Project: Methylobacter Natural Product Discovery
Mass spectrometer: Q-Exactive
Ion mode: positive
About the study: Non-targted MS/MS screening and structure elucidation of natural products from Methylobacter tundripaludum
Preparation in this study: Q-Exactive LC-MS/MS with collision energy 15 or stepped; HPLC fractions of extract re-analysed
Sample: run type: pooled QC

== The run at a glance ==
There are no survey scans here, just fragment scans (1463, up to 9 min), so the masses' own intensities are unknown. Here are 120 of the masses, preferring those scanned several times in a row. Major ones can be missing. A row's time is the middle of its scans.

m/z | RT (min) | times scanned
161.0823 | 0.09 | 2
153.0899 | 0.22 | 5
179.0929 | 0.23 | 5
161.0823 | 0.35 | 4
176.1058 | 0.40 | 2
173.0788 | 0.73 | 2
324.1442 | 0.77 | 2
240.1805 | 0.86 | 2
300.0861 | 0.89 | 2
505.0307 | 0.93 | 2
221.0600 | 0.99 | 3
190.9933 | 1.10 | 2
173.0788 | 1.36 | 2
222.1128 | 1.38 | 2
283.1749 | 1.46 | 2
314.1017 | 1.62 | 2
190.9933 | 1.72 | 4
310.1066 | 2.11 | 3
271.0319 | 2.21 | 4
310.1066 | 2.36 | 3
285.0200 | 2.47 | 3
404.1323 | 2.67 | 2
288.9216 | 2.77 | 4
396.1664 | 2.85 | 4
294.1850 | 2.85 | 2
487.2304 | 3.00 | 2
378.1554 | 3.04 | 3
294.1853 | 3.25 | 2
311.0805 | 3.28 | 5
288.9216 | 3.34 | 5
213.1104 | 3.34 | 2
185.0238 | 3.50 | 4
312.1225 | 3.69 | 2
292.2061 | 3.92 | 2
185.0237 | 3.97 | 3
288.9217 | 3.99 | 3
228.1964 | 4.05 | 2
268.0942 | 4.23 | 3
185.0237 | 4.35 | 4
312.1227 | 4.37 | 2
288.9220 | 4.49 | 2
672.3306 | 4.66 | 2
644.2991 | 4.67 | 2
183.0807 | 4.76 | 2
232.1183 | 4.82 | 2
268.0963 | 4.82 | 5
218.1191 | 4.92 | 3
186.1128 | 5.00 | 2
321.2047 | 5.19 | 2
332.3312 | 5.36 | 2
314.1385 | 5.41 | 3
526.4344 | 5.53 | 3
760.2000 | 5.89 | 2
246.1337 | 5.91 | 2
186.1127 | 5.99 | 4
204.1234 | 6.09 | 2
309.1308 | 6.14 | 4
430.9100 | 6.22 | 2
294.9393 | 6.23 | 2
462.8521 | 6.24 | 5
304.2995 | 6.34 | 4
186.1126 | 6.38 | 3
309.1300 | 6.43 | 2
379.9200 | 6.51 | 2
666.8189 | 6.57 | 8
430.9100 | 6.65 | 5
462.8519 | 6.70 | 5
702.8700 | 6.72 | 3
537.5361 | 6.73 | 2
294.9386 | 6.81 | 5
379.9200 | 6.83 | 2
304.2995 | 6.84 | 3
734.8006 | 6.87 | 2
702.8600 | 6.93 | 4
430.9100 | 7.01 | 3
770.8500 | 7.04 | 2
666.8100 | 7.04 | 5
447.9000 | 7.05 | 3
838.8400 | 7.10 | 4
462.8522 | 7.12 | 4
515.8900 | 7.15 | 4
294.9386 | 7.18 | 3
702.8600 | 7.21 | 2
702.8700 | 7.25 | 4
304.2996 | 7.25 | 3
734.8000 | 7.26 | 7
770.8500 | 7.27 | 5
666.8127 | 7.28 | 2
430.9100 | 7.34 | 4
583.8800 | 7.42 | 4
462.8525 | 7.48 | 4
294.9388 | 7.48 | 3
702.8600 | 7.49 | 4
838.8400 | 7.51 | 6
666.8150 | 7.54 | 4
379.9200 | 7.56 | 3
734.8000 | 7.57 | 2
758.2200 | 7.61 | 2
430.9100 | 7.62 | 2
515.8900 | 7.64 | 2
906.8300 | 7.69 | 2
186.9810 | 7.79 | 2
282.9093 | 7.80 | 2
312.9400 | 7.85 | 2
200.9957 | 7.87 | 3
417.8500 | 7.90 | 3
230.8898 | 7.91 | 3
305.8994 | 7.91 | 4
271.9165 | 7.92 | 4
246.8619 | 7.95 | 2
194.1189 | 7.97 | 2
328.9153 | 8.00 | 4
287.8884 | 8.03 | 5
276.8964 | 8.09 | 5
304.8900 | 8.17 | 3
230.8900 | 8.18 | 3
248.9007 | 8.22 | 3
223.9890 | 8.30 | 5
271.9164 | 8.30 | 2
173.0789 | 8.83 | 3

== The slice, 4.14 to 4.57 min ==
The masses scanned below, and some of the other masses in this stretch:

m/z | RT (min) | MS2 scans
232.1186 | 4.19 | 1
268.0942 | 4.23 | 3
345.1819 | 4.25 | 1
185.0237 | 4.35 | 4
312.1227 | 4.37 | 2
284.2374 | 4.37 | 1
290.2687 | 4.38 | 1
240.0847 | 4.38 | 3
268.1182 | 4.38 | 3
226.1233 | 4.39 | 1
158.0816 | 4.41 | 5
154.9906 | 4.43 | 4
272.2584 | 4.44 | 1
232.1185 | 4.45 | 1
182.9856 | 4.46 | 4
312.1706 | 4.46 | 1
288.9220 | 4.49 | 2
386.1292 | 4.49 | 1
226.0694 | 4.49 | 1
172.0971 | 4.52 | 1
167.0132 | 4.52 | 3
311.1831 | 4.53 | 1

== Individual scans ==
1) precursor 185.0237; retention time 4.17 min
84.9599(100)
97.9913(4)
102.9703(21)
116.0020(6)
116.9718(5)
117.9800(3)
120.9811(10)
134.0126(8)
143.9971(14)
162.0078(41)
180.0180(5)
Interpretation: Probably not a sample metabolite as such: calcium adduct ion, CaC5H9N2O3+.

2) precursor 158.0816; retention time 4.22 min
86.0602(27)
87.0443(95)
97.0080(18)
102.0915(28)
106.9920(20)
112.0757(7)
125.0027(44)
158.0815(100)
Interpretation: Ion formula probably C7H12NO3+.
Peaks:
  158.0815 = C7H12NO3+ precursor
  112.0757 = C6H10NO+
  102.0915 = C5H12NO+
  87.0443 = C4H7O2+
  86.0602 = C4H8NO+

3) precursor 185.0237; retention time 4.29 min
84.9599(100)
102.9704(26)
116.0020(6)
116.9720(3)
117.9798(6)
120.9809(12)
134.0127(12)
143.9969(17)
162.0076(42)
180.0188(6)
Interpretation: Probably not a sample metabolite as such: calcium adduct ion, CaC5H9N2O3+.

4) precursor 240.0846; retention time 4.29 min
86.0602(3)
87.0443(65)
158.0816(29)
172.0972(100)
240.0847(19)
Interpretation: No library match. Candidate ion formulas, none certain: C9H15NNaO5+, score 0.11.

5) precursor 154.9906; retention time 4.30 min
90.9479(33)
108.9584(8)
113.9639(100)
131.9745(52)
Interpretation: Likely inorganic or metal-containing ion.

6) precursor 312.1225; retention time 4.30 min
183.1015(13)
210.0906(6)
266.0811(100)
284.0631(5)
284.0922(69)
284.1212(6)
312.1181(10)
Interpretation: Ion C18H18NO4+, likely [M+H]+ of C18H17NO4; structure open.
Peaks:
  284.0922 = C16H14NO4+
  266.0811 = C16H12NO3+
  210.0906 = C14H12NO+

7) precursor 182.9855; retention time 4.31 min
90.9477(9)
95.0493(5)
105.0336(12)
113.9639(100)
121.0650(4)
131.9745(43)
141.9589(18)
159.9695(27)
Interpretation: Likely inorganic or metal-containing ion.

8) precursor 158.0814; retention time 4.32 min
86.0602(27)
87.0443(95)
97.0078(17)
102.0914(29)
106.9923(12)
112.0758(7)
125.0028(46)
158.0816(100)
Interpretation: Ion formula probably C7H12NO3+.
Peaks:
  158.0816 = C7H12NO3+ precursor
  112.0758 = C6H10NO+
  102.0914 = C5H12NO+
  87.0443 = C4H7O2+
  86.0602 = C4H8NO+

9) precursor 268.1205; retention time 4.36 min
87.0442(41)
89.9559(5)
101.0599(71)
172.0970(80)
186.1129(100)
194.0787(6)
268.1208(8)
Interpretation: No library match. Candidate ion formulas, none certain: C10H22NO5S+, score 0.18.

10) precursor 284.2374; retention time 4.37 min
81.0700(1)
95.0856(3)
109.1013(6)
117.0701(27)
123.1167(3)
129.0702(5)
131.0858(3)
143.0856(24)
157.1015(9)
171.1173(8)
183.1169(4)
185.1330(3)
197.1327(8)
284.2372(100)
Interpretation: The ion is C20H30N+.
Peaks:
  284.2372 = C20H30N+ precursor
  197.1327 = C15H17+
  185.1330 = C14H17+
  183.1169 = C14H15+
  171.1173 = C13H15+
  157.1015 = C12H13+
  143.0856 = C11H11+
  131.0858 = C10H11+
  129.0702 = C10H9+
  123.1167 = C9H15+
  117.0701 = C9H9+
  109.1013 = C8H13+
  95.0856 = C7H11+
  81.0700 = C6H9+

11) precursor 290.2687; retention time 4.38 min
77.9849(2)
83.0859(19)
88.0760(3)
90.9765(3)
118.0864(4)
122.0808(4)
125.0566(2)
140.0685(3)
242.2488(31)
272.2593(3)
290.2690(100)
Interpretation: Ion C16H36NO3+, likely [M+H]+ of C16H35NO3; structure open.
Peaks:
  290.2690 = C16H36NO3+ precursor
  272.2593 = C16H34NO2+
  242.2488 = C15H32NO+
  122.0808 = C4H12NO3+
  118.0864 = C5H12NO2+
  88.0760 = C4H10NO+
  83.0859 = C6H11+
Possible structures for C16H35NO3 [M+H]+ (probability):
  N,N-bis(2-hydroxyethyl)dodecan-1-amine oxide, CCCCCCCCCCCC[N+]([O-])(CCO)CCO 0.46
  not listed 0.54

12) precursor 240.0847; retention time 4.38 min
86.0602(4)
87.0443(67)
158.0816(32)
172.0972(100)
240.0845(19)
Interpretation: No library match. Candidate ion formulas, none certain: C9H15NNaO5+, score 0.09.

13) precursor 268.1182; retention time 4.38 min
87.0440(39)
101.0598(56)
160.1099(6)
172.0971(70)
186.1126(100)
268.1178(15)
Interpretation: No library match. Candidate ion formulas, none certain: C13H18NO5+, score 0.84. Top candidate: [M+H]+ of C13H17NO5. Under C13H18NO5+: assigned product ions: 186.1126 C9H16NO3+, 172.0971 C8H14NO3+, 101.0598 C5H9O2+, 87.0440 C4H7O2+.

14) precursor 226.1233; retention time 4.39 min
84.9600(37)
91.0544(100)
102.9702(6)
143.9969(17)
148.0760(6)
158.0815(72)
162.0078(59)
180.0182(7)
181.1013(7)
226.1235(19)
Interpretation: Ion formula probably C15H16NO+. Some main peaks are unassigned, so the spectrum may be mixed.

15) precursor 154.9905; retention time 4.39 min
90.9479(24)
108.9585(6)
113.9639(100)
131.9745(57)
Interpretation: Probably not a sample metabolite as such: iron adduct ion, FeC4H7N2O+.

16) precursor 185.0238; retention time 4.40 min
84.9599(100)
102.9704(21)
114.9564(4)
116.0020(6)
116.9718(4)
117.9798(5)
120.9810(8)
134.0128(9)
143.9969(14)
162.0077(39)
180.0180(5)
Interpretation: Probably not a sample metabolite as such: calcium adduct ion, CaC5H9N2O3+.

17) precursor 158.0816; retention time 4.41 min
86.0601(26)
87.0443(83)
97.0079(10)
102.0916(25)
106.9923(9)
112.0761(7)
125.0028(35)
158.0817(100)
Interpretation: Ion formula probably C7H12NO3+.
Peaks:
  158.0817 = C7H12NO3+ precursor
  112.0761 = C6H10NO+
  102.0916 = C5H12NO+
  87.0443 = C4H7O2+
  86.0601 = C4H8NO+

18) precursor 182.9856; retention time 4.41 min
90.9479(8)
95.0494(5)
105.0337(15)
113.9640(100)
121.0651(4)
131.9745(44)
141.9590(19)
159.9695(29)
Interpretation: Likely inorganic or metal-containing ion.

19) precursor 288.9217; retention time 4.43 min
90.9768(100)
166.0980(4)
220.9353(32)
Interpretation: Likely inorganic or metal-containing ion. This scan alone may not settle the call.

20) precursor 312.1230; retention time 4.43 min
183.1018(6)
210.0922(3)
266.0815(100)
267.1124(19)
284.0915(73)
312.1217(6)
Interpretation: Ion C18H18NO4+, likely [M+H]+ of C18H17NO4; structure open.
Peaks:
  312.1217 = C18H18NO4+ precursor
  284.0915 = C16H14NO4+
  266.0815 = C16H12NO3+
Possible structures for C18H17NO4 [M+H]+ (probability):
  CCOC(=O)c1cc2cc3c4c(c2oc1=O)C=CCN4CCC3 (in silico) 0.12
  CCOC(=O)c1cc2c(n(-c3ccccc3)c1=O)CCCC2=O 0.11
  CCOC(=O)c1cc2cc3c4c(c2oc1=O)CCCN4C=CC3 (in silico) 0.05
  CCOC(=O)c1coc2cc(C)c(-c3cc(C)c[nH]c3=O)cc12 0.04
  not listed 0.68

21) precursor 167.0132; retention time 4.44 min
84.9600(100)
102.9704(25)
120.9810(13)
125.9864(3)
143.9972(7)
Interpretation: Likely inorganic or metal-containing ion.

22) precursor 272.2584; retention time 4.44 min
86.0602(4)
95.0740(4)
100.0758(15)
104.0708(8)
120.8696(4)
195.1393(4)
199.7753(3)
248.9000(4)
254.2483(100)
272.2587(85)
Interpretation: Ion C16H34NO2+, likely [M+H]+ of C16H33NO2; structure open.
Peaks:
  272.2587 = C16H34NO2+ precursor
  254.2483 = C16H32NO+
  104.0708 = C4H10NO2+
  100.0758 = C5H10NO+
Possible structures for C16H33NO2 [M+H]+ (probability):
  CCCCCCCCCCCCN1CCOC(O)C1 (in silico) 0.11
  not listed 0.89

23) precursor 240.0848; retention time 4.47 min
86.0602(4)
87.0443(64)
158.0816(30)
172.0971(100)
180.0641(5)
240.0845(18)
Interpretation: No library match. Candidate ion formulas, none certain: C9H15NNaO5+, score 0.09.

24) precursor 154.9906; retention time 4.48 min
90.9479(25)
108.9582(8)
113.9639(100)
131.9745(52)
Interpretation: Probably not a sample metabolite as such: iron adduct ion, FeC4H7N2O+.

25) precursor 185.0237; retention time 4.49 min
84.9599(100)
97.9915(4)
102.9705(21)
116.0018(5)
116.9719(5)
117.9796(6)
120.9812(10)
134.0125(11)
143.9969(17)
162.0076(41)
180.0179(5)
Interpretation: Probably not a sample metabolite as such: calcium adduct ion, CaC5H9N2O3+.

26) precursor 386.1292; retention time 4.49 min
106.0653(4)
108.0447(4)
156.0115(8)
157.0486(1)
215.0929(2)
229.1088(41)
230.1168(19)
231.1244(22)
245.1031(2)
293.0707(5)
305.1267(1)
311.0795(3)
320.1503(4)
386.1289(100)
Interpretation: Level 3: related to the [M+H]+ ion of Sulfapyrazole, Cc1cc(NS(=O)(=O)c2ccc(N)cc2)n(-c2ccccc2)n1, with +C2H3NO (+57.0215 Da). 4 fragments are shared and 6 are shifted. That gives C18H19N5O3S ([M+H]+). The scaffold is a hypothesis.
Peaks:
  386.1289 = C18H20N5O3S+ precursor
  293.0707 = C12H13N4O3S+
  231.1244 = C12H15N4O+
  229.1088 = C12H13N4O+
  215.0929 = C11H11N4O+
  156.0115 = C6H6NO2S+
  108.0447 = C6H6NO+
  106.0653 = C7H8N+

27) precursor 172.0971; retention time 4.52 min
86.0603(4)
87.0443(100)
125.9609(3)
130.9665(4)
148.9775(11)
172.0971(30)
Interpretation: Ion formula probably C8H14NO3+. This spectrum alone may not be enough to confirm it.
Peaks:
  172.0971 = C8H14NO3+ precursor
  87.0443 = C4H7O2+
  86.0603 = C4H8NO+

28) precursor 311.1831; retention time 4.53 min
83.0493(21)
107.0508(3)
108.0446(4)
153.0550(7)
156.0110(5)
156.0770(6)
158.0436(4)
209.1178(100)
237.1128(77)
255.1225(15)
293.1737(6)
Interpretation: Ion C17H27O5+, likely [M+H]+ of C17H26O5; structure open.
Peaks:
  293.1737 = C17H25O4+
  255.1225 = C13H19O5+
  237.1128 = C13H17O4+
  209.1178 = C12H17O3+
  153.0550 = C8H9O3+
  83.0493 = C5H7O+

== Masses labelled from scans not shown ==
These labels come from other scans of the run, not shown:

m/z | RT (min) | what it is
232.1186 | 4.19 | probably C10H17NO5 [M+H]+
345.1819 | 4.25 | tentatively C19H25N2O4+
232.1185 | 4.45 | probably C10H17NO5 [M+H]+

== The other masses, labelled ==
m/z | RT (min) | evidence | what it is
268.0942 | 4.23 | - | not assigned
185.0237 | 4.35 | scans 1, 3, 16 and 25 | probably a calcium adduct ion
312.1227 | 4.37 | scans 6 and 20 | probably C18H17NO4 [M+H]+
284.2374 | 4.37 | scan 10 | C20H30N+
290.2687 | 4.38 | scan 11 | probably C16H35NO3 [M+H]+
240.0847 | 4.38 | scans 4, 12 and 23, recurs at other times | not assigned (perhaps background, or a peak's tail)
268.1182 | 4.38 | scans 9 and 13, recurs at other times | not assigned (perhaps background, or a peak's tail)
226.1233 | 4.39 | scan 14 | tentatively C15H16NO+ (the spectrum may be mixed)
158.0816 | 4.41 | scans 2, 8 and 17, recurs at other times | tentatively C7H12NO3+ (perhaps background, or a peak's tail)
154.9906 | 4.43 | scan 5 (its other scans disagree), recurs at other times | probably an inorganic or metal-containing ion (perhaps background, or a peak's tail)
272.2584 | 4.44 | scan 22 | probably C16H33NO2 [M+H]+
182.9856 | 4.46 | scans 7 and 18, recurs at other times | probably an inorganic or metal-containing ion (perhaps background, or a peak's tail)
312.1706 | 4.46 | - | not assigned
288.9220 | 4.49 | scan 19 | probably an inorganic or metal-containing ion
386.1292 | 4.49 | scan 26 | probably C18H19N5O3S [M+H]+
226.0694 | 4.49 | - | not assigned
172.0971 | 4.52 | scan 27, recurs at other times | tentatively C8H14NO3+ (perhaps background, or a peak's tail)
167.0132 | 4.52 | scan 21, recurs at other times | probably an inorganic or metal-containing ion (perhaps background, or a peak's tail)
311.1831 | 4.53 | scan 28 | probably C17H26O5 [M+H]+